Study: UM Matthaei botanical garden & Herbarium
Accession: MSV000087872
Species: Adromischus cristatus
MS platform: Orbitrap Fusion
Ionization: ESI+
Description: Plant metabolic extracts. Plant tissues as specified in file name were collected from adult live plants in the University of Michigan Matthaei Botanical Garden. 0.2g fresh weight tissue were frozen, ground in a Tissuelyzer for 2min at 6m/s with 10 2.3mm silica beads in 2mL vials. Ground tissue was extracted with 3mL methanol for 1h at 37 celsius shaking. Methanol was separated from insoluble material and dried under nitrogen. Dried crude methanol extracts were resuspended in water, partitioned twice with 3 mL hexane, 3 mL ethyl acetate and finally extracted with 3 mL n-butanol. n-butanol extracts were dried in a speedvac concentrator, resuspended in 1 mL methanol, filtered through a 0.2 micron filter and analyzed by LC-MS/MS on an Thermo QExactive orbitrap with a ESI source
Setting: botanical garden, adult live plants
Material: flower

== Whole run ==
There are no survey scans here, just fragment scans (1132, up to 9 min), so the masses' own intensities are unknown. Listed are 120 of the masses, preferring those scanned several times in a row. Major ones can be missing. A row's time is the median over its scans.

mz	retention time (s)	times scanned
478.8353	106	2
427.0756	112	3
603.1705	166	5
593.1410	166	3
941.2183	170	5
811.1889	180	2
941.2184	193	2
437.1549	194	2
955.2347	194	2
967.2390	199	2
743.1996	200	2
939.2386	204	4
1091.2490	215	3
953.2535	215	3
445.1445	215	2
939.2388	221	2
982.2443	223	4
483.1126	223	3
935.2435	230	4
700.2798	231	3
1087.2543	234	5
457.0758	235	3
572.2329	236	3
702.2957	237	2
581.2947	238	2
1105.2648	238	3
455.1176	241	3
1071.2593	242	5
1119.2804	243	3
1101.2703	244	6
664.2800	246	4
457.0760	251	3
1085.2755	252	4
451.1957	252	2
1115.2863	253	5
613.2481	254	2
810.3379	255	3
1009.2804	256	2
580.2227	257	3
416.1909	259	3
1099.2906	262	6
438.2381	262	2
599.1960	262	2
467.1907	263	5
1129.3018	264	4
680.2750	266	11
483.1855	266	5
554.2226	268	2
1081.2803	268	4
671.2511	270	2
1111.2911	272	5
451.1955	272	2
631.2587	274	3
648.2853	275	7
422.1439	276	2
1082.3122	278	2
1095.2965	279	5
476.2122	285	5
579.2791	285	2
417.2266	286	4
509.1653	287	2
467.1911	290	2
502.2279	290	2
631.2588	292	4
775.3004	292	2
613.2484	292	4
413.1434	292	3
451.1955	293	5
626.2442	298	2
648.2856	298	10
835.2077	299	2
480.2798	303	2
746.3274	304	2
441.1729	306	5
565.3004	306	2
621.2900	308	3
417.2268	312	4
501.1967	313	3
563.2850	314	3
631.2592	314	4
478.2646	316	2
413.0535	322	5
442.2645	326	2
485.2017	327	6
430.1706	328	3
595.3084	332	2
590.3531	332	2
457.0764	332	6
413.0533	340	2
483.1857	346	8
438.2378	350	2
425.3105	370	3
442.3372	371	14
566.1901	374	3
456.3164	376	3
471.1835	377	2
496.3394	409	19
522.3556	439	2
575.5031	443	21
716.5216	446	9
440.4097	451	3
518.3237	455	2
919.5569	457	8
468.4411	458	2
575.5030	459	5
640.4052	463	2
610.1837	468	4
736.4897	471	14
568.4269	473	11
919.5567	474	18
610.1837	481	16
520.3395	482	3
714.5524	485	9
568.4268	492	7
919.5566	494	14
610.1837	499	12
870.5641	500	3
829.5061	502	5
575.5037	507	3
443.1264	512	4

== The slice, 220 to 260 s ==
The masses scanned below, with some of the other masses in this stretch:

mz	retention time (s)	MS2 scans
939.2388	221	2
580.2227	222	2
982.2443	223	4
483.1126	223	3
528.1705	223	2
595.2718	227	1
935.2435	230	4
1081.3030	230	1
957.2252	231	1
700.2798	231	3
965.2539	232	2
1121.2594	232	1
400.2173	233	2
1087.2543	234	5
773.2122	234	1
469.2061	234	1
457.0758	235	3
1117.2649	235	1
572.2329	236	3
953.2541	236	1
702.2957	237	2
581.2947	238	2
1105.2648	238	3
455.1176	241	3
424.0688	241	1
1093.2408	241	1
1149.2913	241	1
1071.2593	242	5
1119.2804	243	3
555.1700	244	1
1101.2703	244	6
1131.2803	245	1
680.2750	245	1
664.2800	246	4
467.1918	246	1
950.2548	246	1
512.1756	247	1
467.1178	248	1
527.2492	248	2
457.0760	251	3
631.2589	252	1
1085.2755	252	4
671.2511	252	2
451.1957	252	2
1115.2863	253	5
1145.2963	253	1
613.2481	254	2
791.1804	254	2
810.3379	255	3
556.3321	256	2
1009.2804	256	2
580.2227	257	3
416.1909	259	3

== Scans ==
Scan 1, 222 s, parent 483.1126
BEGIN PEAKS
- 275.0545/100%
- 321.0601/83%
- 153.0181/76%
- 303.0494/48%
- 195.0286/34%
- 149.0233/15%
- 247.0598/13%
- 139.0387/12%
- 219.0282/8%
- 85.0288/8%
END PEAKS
Tentatively O=C1c2c(O)cc(OC3OC(CO)C(O)C(O)C3O)cc2OC(c2cc(O)c(O)c(O)c2)C1O or a related isomer (C21H22O13, [M+H]+). Class: Flavonoids.
Peak formulas, by exact mass: 85.0288 C4H5O2+ | 139.0387 C7H7O3+ | 149.0233 C8H5O3+ | 153.0181 C7H5O4+ | 195.0286 C9H7O5+ | 219.0282 C11H7O5+ | 247.0598 C13H11O5+ | 275.0545 C14H11O6+ | 303.0494 C15H11O7+ | 321.0601 C15H13O8+

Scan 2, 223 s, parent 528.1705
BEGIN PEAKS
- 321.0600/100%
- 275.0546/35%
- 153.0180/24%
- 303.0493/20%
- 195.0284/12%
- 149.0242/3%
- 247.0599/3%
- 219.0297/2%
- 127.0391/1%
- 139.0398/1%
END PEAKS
Tentative composition C23H30NO13+. This ion alone may not settle the call.
Peak formulas, by exact mass: 153.0180 C7H5O4+ | 195.0284 C9H7O5+ | 275.0546 C14H11O6+ | 303.0493 C15H11O7+ | 321.0600 C15H13O8+

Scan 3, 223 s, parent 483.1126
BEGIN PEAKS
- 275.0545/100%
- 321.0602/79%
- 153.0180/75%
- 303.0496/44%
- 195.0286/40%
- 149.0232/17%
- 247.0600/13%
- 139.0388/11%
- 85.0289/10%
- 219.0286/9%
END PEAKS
Tentatively O=C1c2c(O)cc(OC3OC(CO)C(O)C(O)C3O)cc2OC(c2cc(O)c(O)c(O)c2)C1O or a related isomer (C21H22O13, [M+H]+). Class: Flavonoids.
Peak formulas, by exact mass: 85.0289 C4H5O2+ | 139.0388 C7H7O3+ | 149.0232 C8H5O3+ | 153.0180 C7H5O4+ | 195.0286 C9H7O5+ | 219.0286 C11H7O5+ | 247.0600 C13H11O5+ | 275.0545 C14H11O6+ | 303.0496 C15H11O7+ | 321.0602 C15H13O8+

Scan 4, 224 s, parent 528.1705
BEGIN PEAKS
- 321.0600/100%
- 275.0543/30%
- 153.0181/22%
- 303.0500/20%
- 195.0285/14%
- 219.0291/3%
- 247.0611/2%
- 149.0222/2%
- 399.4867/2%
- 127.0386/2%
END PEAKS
Tentative composition C23H30NO13+. This ion alone may not settle the call.
Peak formulas, by exact mass: 153.0181 C7H5O4+ | 195.0285 C9H7O5+ | 275.0543 C14H11O6+ | 303.0500 C15H11O7+ | 321.0600 C15H13O8+

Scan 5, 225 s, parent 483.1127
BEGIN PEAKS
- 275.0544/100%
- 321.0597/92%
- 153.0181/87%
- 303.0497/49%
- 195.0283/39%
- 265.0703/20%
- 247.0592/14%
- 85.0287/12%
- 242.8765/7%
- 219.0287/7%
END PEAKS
Tentatively O=C1c2c(O)cc(OC3OC(CO)C(O)C(O)C3O)cc2OC(c2cc(O)c(O)c(O)c2)C1O or a related isomer (C21H22O13, [M+H]+). Class: Flavonoids.
Peak formulas, by exact mass: 85.0287 C4H5O2+ | 153.0181 C7H5O4+ | 195.0283 C9H7O5+ | 219.0287 C11H7O5+ | 247.0592 C13H11O5+ | 265.0703 C13H13O6+ | 275.0544 C14H11O6+ | 303.0497 C15H11O7+ | 321.0597 C15H13O8+

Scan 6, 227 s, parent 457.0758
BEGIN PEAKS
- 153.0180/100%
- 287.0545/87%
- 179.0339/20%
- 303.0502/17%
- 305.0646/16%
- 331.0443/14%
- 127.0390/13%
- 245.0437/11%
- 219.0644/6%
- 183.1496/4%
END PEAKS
Ion C22H17O11+, likely [M+H]+ of C22H16O11; structure open.
Peak formulas, by exact mass: 127.0390 C6H7O3+ | 153.0180 C7H5O4+ | 179.0339 C9H7O4+ | 219.0644 C12H11O4+ | 245.0437 C13H9O5+ | 287.0545 C15H11O6+ | 303.0502 C15H11O7+ | 305.0646 C15H13O7+ | 331.0443 C16H11O8+

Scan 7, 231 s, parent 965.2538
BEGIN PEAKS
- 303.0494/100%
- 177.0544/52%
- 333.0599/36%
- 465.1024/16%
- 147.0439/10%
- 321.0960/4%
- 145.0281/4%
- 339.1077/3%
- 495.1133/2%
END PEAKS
Ion C43H49O25+, likely [M+H]+ of C43H48O25; structure open.
Chance of each structure for C43H48O25 [M+H]+: COc1cc(C=CC(=O)OCC2OC(OC3C(OC4C(Oc5c(-c6ccc(O)c(O)c6)oc6cc(O)cc(O)c6c5=O)OC(CO)C(O)C4O)OC(CO)C(O)C3O)C(O)C(O)C2O)ccc1O 0.13 | COc1cc(C=CC(=O)OCC2OC(OC3C(Oc4c(-c5ccc(O)c(O)c5)oc5cc(OC6OC(CO)C(O)C(O)C6O)cc(O)c5c4=O)OC(CO)C(O)C3O)C(O)C(O)C2O)ccc1O (in silico) 0.13 | COc1cc(C=CC(=O)OC2C(OC3C(Oc4c(-c5ccc(O)c(O)c5)oc5cc(OC6OC(CO)C(O)C(O)C6O)cc(O)c5c4=O)OC(CO)C(O)C3O)OC(CO)C(O)C2O)ccc1O 0.05 | COc1cc(C=CC(=O)OCC2OC(OC3C(Oc4c(-c5ccc(O)c(O)c5)oc5cc(O)cc(O)c5c4=O)OC(CO)C(O)C3O)C(O)C(OC3OC(CO)C(O)C(O)C3O)C2O)ccc1O (in silico) 0.03 | not listed 0.66
Peak formulas, by exact mass: 147.0439 C9H7O2+ | 177.0544 C10H9O3+ | 303.0494 C15H11O7+ | 333.0599 C16H13O8+ | 465.1024 C21H21O12+

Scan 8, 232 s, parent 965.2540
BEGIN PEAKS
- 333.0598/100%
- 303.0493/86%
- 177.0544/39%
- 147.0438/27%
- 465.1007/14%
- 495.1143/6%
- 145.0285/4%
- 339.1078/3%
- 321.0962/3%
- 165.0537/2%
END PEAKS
Tentative composition C43H49O25+. This ion alone may not settle the call.
Peak formulas, by exact mass: 147.0438 C9H7O2+ | 177.0544 C10H9O3+ | 303.0493 C15H11O7+ | 333.0598 C16H13O8+ | 495.1143 C22H23O13+

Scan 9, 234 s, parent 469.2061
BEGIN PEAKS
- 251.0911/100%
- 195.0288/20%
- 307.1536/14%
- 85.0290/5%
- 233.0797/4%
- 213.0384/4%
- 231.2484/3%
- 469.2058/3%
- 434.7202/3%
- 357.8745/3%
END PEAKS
Tentative composition C23H33O10+. Possibly formed in the source.
Peak formulas, by exact mass: 85.0290 C4H5O2+ | 195.0288 C9H7O5+ | 251.0911 C13H15O5+ | 307.1536 C17H23O5+ | 469.2058 C23H33O10+ precursor

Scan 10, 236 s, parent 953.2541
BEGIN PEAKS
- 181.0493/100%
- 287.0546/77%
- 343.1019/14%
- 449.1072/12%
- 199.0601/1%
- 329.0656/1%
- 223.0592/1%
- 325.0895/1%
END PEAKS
Tentative composition C42H49O25+. Class: Tannins.
Peak formulas, by exact mass: 181.0493 C9H9O4+ | 287.0546 C15H11O6+ | 343.1019 C15H19O9+ | 449.1072 C21H21O11+

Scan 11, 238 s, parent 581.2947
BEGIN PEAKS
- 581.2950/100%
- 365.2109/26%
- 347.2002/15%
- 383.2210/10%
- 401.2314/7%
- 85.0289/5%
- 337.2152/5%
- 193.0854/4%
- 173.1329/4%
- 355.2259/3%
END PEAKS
Ion C30H45O11+, likely [M+H]+ of C30H44O11; structure open.

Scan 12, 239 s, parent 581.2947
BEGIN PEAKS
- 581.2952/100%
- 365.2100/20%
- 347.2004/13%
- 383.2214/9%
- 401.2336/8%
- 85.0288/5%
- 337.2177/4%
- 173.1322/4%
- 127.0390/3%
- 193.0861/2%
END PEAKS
Composition C30H45O11+; not identified further.

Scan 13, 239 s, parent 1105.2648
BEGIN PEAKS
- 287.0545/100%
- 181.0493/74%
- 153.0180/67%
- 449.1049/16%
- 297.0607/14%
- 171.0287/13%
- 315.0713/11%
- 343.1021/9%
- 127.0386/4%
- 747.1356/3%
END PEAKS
Small ions: 171.0287 C7H7O5+, 153.0180 C7H5O4+. Formula: undetermined. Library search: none.

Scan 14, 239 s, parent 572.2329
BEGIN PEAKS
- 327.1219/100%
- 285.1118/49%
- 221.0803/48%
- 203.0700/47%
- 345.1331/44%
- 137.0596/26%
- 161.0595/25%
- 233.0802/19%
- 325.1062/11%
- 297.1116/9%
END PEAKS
Ion C26H38NO13+, likely [M+NH4]+ of C26H34O13; structure open.
Peak formulas, by exact mass: 137.0596 C8H9O2+ | 161.0595 C10H9O2+ | 203.0700 C12H11O3+ | 221.0803 C12H13O4+ | 233.0802 C13H13O4+ | 285.1118 C17H17O4+ | 297.1116 C18H17O4+ | 345.1331 C19H21O6+

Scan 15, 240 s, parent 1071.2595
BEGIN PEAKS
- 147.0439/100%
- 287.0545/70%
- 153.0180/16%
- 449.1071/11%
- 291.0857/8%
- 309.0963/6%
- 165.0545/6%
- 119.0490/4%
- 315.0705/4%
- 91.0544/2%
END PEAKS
Tentative composition C49H51O27+.
Peak formulas, by exact mass: 119.0490 C8H7O+ | 147.0439 C9H7O2+ | 153.0180 C7H5O4+ | 165.0545 C9H9O3+ | 287.0545 C15H11O6+ | 291.0857 C15H15O6+ | 309.0963 C15H17O7+ | 449.1071 C21H21O11+

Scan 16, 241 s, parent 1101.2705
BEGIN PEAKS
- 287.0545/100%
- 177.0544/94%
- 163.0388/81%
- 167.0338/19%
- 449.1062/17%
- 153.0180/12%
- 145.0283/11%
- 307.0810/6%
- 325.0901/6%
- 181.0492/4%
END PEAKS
Tentative composition C50H53O28+. This scan alone may not settle the call.
Peak formulas, by exact mass: 145.0283 C9H5O2+ | 153.0180 C7H5O4+ | 163.0388 C9H7O3+ | 167.0338 C8H7O4+ | 177.0544 C10H9O3+ | 181.0492 C9H9O4+ | 287.0545 C15H11O6+ | 307.0810 C15H15O7+

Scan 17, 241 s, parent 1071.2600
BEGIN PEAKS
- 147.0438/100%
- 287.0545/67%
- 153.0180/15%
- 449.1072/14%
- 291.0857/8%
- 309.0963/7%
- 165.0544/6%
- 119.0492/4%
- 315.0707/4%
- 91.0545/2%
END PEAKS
Tentative composition C49H51O27+.
Peak formulas, by exact mass: 119.0492 C8H7O+ | 147.0438 C9H7O2+ | 153.0180 C7H5O4+ | 165.0544 C9H9O3+ | 287.0545 C15H11O6+ | 291.0857 C15H15O6+ | 309.0963 C15H17O7+ | 315.0707 C13H15O9+ | 449.1072 C21H21O11+

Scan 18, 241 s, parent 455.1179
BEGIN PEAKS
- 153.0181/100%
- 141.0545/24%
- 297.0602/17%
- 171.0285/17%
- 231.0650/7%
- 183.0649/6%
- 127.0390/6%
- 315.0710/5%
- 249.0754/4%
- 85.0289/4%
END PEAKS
Ion C20H23O12+, likely [M+H]+ of C20H22O12; structure open.
Chance of each structure for C20H22O12 [M+H]+: COc1cc(O)cc(OC2OC(COC(=O)c3cc(O)c(O)c(O)c3)C(O)C(O)C2O)c1 0.44 | COc1cc(OC2OC(COC(=O)c3cc(O)c(O)c(O)c3)C(O)C(O)C2O)ccc1O 0.04 | not listed 0.52
Peak formulas, by exact mass: 85.0289 C4H5O2+ | 127.0390 C6H7O3+ | 141.0545 C7H9O3+ | 153.0181 C7H5O4+ | 171.0285 C7H7O5+ | 183.0649 C9H11O4+ | 231.0650 C13H11O4+ | 249.0754 C13H13O5+ | 297.0602 C13H13O8+ | 315.0710 C13H15O9+

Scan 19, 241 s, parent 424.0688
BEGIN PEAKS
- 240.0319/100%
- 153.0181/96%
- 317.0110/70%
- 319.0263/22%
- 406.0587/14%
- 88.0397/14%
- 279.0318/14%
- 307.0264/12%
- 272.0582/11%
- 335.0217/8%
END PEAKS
Ion C18H18NO9S+, likely [M+H]+ of C18H17NO9S; structure open.
Chance of each structure for C18H17NO9S [M+H]+: NC(CSc1c(C2Oc3cc(O)cc(O)c3C(=O)C2O)ccc(O)c1O)C(=O)O (in silico) 0.11 | NC(CSc1cc(C2Oc3cc(O)cc(O)c3C(=O)C2O)cc(O)c1O)C(=O)O (in silico) 0.03 | not listed 0.86
Peak formulas, by exact mass: 88.0397 C3H6NO2+ | 153.0181 C7H5O4+ | 240.0319 C10H10NO4S+ | 272.0582 C11H14NO5S+ | 279.0318 C13H11O5S+ | 307.0264 C14H11O6S+ | 317.0110 C15H9O6S+ | 319.0263 C15H11O6S+ | 335.0217 C15H11O7S+ | 406.0587 C18H16NO8S+

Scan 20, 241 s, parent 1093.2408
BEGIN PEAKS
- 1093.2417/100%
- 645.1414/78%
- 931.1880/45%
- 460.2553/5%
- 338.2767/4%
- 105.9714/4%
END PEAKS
Ion C49H50NaO27+, likely [M+Na]+ of C49H50O27; structure open. This ion alone may not settle the call.
Peak formulas, by exact mass: 645.1414 C28H30NaO16+ | 931.1880 C43H40NaO22+ | 1093.2417 C49H50NaO27+ precursor

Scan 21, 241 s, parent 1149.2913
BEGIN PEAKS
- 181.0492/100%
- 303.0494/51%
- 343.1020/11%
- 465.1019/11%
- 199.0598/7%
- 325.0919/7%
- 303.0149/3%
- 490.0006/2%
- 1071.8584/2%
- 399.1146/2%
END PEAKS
Tentative composition C49H58NaO30+. This ion alone may not settle the call.
Peak formulas, by exact mass: 181.0492 C9H9O4+ | 199.0598 C9H11O5+ | 303.0494 C15H11O7+ | 325.0919 C15H17O8+ | 343.1020 C15H19O9+ | 465.1019 C21H21O12+

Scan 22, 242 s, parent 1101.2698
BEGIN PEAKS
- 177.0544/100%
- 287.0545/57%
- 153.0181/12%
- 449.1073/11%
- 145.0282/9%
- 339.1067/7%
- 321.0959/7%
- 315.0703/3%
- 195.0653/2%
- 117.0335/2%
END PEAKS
Tentative composition C50H53O28+. This scan alone may not settle the call.
Peak formulas, by exact mass: 145.0282 C9H5O2+ | 153.0181 C7H5O4+ | 177.0544 C10H9O3+ | 287.0545 C15H11O6+ | 339.1067 C16H19O8+ | 449.1073 C21H21O11+

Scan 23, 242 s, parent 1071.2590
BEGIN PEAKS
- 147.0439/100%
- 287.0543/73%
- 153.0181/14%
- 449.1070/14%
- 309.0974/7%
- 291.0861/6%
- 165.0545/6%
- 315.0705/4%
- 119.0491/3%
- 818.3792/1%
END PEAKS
Comes out with scan 20, and together they fit one molecule, C49H50O27, as [M+Na]+ there and [M+H]+ here. So this ion is probably C49H51O27+.
Peak formulas, by exact mass: 147.0439 C9H7O2+ | 153.0181 C7H5O4+ | 165.0545 C9H9O3+ | 287.0543 C15H11O6+ | 291.0861 C15H15O6+ | 309.0974 C15H17O7+ | 315.0705 C13H15O9+ | 449.1070 C21H21O11+

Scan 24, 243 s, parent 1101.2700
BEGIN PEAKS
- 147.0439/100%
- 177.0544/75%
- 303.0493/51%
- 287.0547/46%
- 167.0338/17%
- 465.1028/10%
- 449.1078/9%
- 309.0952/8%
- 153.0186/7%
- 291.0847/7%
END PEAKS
Tentative composition C50H53O28+.
Peak formulas, by exact mass: 147.0439 C9H7O2+ | 153.0186 C7H5O4+ | 167.0338 C8H7O4+ | 177.0544 C10H9O3+ | 287.0547 C15H11O6+ | 303.0493 C15H11O7+ | 449.1078 C21H21O11+ | 465.1028 C21H21O12+

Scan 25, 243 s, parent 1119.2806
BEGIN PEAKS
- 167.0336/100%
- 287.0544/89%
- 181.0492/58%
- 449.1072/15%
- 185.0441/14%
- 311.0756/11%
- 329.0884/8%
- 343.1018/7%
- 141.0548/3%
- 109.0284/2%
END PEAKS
Tentative composition C50H55O29+. This ion alone may not settle the call.
Peak formulas, by exact mass: 167.0336 C8H7O4+ | 181.0492 C9H9O4+ | 185.0441 C8H9O5+ | 287.0544 C15H11O6+ | 311.0756 C14H15O8+ | 343.1018 C15H19O9+ | 449.1072 C21H21O11+

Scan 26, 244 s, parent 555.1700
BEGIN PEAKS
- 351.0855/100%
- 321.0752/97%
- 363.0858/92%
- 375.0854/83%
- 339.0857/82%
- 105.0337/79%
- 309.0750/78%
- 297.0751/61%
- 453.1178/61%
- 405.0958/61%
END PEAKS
Ion C25H31O14+, likely [M+H]+ of C25H30O14; structure open. Some main peaks are unassigned, so the spectrum may be mixed.

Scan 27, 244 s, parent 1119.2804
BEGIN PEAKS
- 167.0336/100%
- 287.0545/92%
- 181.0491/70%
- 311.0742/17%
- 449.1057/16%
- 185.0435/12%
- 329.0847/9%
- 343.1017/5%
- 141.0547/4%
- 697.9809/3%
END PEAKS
Tentative composition C50H55O29+. This ion alone may not settle the call.
Peak formulas, by exact mass: 141.0547 C7H9O3+ | 167.0336 C8H7O4+ | 181.0491 C9H9O4+ | 185.0435 C8H9O5+ | 287.0545 C15H11O6+ | 343.1017 C15H19O9+

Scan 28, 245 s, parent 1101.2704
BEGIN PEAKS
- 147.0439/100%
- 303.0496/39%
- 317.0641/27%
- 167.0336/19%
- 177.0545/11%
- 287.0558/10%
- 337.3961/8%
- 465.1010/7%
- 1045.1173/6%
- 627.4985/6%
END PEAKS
Ion C50H53O28+, likely [M+H]+ of C50H52O28; structure open.
Peak formulas, by exact mass: 147.0439 C9H7O2+ | 167.0336 C8H7O4+ | 177.0545 C10H9O3+ | 287.0558 C15H11O6+ | 303.0496 C15H11O7+

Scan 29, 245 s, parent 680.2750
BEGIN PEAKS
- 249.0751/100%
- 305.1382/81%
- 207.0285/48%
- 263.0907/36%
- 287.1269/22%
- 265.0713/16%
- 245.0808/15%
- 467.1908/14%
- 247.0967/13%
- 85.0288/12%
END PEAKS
Tentative composition C29H46NO17+.
Peak formulas, by exact mass: 85.0288 C4H5O2+ | 207.0285 C10H7O5+ | 245.0808 C14H13O4+ | 247.0967 C14H15O4+ | 249.0751 C13H13O5+ | 263.0907 C14H15O5+ | 265.0713 C13H13O6+ | 287.1269 C17H19O4+ | 305.1382 C17H21O5+ | 467.1908 C23H31O10+

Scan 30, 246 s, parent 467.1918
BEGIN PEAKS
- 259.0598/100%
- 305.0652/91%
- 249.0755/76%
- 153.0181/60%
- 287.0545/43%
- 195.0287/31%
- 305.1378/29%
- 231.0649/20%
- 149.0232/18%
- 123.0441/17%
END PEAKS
Tentative composition C23H31O10+. This scan alone may not settle the call.
Peak formulas, by exact mass: 123.0441 C7H7O2+ | 149.0232 C8H5O3+ | 153.0181 C7H5O4+ | 195.0287 C9H7O5+ | 231.0649 C13H11O4+ | 249.0755 C13H13O5+ | 259.0598 C14H11O5+ | 305.0652 C15H13O7+ | 305.1378 C17H21O5+

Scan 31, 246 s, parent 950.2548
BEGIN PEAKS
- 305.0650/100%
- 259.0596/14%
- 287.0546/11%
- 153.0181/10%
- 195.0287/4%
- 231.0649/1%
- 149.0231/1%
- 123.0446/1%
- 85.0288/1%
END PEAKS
Ion C42H48NO24+, likely [M+NH4]+ of C42H44O24; structure open.
Peak formulas, by exact mass: 153.0181 C7H5O4+ | 195.0287 C9H7O5+ | 259.0596 C14H11O5+ | 287.0546 C15H11O6+ | 305.0650 C15H13O7+

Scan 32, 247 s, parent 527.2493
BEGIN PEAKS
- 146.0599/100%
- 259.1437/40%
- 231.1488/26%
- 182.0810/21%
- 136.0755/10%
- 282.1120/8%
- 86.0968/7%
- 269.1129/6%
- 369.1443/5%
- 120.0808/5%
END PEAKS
Small ions: 136.0755 C8H10NO+, 120.0808 C8H10N+, 86.0968 C5H12N+. Tentative formulas, best first: C27H35N4O7+, score 0.30. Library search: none.

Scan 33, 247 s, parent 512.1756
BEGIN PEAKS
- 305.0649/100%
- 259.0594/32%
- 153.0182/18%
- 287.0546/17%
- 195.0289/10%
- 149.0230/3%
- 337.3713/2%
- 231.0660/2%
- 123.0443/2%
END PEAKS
Tentative composition C23H30NO12+.
Peak formulas, by exact mass: 153.0182 C7H5O4+ | 195.0289 C9H7O5+ | 259.0594 C14H11O5+ | 287.0546 C15H11O6+ | 305.0649 C15H13O7+

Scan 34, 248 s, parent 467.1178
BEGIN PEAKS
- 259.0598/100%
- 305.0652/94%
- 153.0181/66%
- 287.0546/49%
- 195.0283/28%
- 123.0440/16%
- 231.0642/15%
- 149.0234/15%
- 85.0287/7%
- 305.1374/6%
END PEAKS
Neutral formula C21H22O12 ([M+H]+); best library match Taxifolin 7-glucoside, SMILES O=C1c2c(O)cc(OC3OC(CO)C(O)C(O)C3O)cc2OC(c2ccc(O)c(O)c2)C1O. No standard was run, so an isomer is possible.
Peak formulas, by exact mass: 123.0440 C7H7O2+ | 149.0234 C8H5O3+ | 153.0181 C7H5O4+ | 195.0283 C9H7O5+ | 259.0598 C14H11O5+ | 287.0546 C15H11O6+ | 305.0652 C15H13O7+

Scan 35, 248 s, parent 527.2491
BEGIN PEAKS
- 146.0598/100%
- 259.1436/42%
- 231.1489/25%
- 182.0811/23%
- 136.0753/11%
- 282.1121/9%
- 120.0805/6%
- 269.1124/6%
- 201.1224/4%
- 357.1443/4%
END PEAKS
Small ions: 136.0753 C8H10NO+, 120.0805 C8H10N+. Tentative formulas, best first: C27H35N4O7+, score 0.28. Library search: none.

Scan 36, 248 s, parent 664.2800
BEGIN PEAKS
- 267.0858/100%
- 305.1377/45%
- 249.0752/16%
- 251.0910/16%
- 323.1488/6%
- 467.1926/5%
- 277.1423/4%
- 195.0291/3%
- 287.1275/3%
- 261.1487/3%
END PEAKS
Tentative composition C29H46NO16+. This ion alone may not settle the call.
Peak formulas, by exact mass: 249.0752 C13H13O5+ | 251.0910 C13H15O5+ | 267.0858 C13H15O6+ | 305.1377 C17H21O5+ | 323.1488 C17H23O6+

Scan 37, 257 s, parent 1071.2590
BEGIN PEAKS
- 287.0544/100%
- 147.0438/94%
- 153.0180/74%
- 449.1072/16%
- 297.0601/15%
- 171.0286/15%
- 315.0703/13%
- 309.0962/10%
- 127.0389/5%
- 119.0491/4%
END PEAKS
This mass peaks at the same time as that of scan 20, and the two masses fit one molecule, C49H50O27, as [M+Na]+ there and [M+H]+ here. So this ion is probably C49H51O27+.
Peak formulas, by exact mass: 119.0491 C8H7O+ | 127.0389 C6H7O3+ | 147.0438 C9H7O2+ | 153.0180 C7H5O4+ | 171.0286 C7H7O5+ | 287.0544 C15H11O6+ | 297.0601 C13H13O8+ | 309.0962 C15H17O7+ | 315.0703 C13H15O9+ | 449.1072 C21H21O11+

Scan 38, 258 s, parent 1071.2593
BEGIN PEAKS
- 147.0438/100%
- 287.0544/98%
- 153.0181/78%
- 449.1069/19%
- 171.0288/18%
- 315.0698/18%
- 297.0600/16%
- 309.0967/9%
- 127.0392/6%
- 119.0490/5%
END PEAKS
This mass peaks at the same time as that of scan 20, and the two masses fit one molecule, C49H50O27, as [M+Na]+ there and [M+H]+ here. That would make the ion C49H51O27+.
Peak formulas, by exact mass: 119.0490 C8H7O+ | 127.0392 C6H7O3+ | 147.0438 C9H7O2+ | 153.0181 C7H5O4+ | 171.0288 C7H7O5+ | 287.0544 C15H11O6+ | 297.0600 C13H13O8+ | 309.0967 C15H17O7+ | 449.1069 C21H21O11+

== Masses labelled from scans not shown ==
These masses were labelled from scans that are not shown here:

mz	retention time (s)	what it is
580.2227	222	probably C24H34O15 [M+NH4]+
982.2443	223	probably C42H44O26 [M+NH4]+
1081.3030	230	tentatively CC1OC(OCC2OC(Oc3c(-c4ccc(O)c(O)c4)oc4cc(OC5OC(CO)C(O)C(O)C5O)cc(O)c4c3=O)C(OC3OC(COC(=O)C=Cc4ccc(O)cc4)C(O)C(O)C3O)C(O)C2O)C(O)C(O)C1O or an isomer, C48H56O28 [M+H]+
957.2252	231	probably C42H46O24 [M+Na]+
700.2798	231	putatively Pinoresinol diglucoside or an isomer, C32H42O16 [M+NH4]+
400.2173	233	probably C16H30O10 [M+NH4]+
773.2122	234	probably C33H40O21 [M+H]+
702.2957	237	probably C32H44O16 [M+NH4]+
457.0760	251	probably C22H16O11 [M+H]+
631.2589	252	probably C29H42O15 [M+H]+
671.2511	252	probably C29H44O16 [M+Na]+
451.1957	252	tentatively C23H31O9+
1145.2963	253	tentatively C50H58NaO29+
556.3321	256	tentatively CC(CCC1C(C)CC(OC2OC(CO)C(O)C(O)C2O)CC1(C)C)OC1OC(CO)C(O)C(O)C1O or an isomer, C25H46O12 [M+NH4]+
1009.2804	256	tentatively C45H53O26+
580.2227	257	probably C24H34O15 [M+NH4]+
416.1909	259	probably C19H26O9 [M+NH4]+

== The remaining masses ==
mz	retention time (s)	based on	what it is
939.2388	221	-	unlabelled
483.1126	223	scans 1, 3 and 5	tentatively O=C1c2c(O)cc(OC3OC(CO)C(O)C(O)C3O)cc2OC(c2cc(O)c(O)c(O)c2)C1O or an isomer, C21H22O13 [M+H]+
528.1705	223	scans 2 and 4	tentatively C23H30NO13+
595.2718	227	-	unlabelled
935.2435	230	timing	probably [M+H]+ of the molecule that gives 957.2252 (C42H46O24)
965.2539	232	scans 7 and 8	probably C43H48O25 [M+H]+
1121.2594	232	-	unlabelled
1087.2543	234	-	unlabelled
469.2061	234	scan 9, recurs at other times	tentatively C23H33O10+ (perhaps background, or a peak's tail)
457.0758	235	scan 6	probably C22H16O11 [M+H]+
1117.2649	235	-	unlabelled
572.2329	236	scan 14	probably C26H34O13 [M+NH4]+
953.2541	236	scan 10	tentatively C42H49O25+
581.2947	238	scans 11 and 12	probably C30H44O11 [M+H]+
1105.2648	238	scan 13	unlabelled
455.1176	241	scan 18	probably C20H22O12 [M+H]+
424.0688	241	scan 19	probably C18H17NO9S [M+H]+
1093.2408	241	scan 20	probably C49H50O27 [M+Na]+
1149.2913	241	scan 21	tentatively C49H58NaO30+
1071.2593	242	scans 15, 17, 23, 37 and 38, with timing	probably [M+H]+ of the molecule that gives 1093.2408 (C49H50O27)
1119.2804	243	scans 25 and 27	tentatively C50H55O29+
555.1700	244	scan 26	probably C25H30O14 [M+H]+ (the spectrum may be mixed)
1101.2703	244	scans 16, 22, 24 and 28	probably C50H52O28 [M+H]+
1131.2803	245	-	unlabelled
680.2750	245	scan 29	tentatively C29H46NO17+
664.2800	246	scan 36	tentatively C29H46NO16+
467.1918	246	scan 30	tentatively C23H31O10+
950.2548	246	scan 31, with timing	probably [2M+NH4]+ of the molecule that gives 467.1178 (putatively Taxifolin 7-glucoside or an isomer)
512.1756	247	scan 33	tentatively C23H30NO12+
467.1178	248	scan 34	putatively Taxifolin 7-glucoside or an isomer, C21H22O12 [M+H]+
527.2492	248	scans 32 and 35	unlabelled
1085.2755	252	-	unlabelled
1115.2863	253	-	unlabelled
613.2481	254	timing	probably [M+H-H2O]+ of the molecule that gives 631.2589 (C29H42O15)
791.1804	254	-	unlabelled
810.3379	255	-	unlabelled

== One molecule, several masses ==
- At 231 s, 2 masses probably come from one molecule, C42H46O24: 957.2252 [M+Na]+ and 935.2435 [M+H]+.
- At 241 s, 2 masses probably come from one molecule, C49H50O27: 1093.2408 [M+Na]+ and 1071.2593 [M+H]+.
- At 248 s, 2 masses probably come from one molecule, putatively Taxifolin 7-glucoside or an isomer (C21H22O12): 467.1178 [M+H]+ and 950.2548 [2M+NH4]+.
- At 252 s, 2 masses probably come from one molecule, C29H42O15: 631.2589 [M+H]+ and 613.2481 [M+H-H2O]+.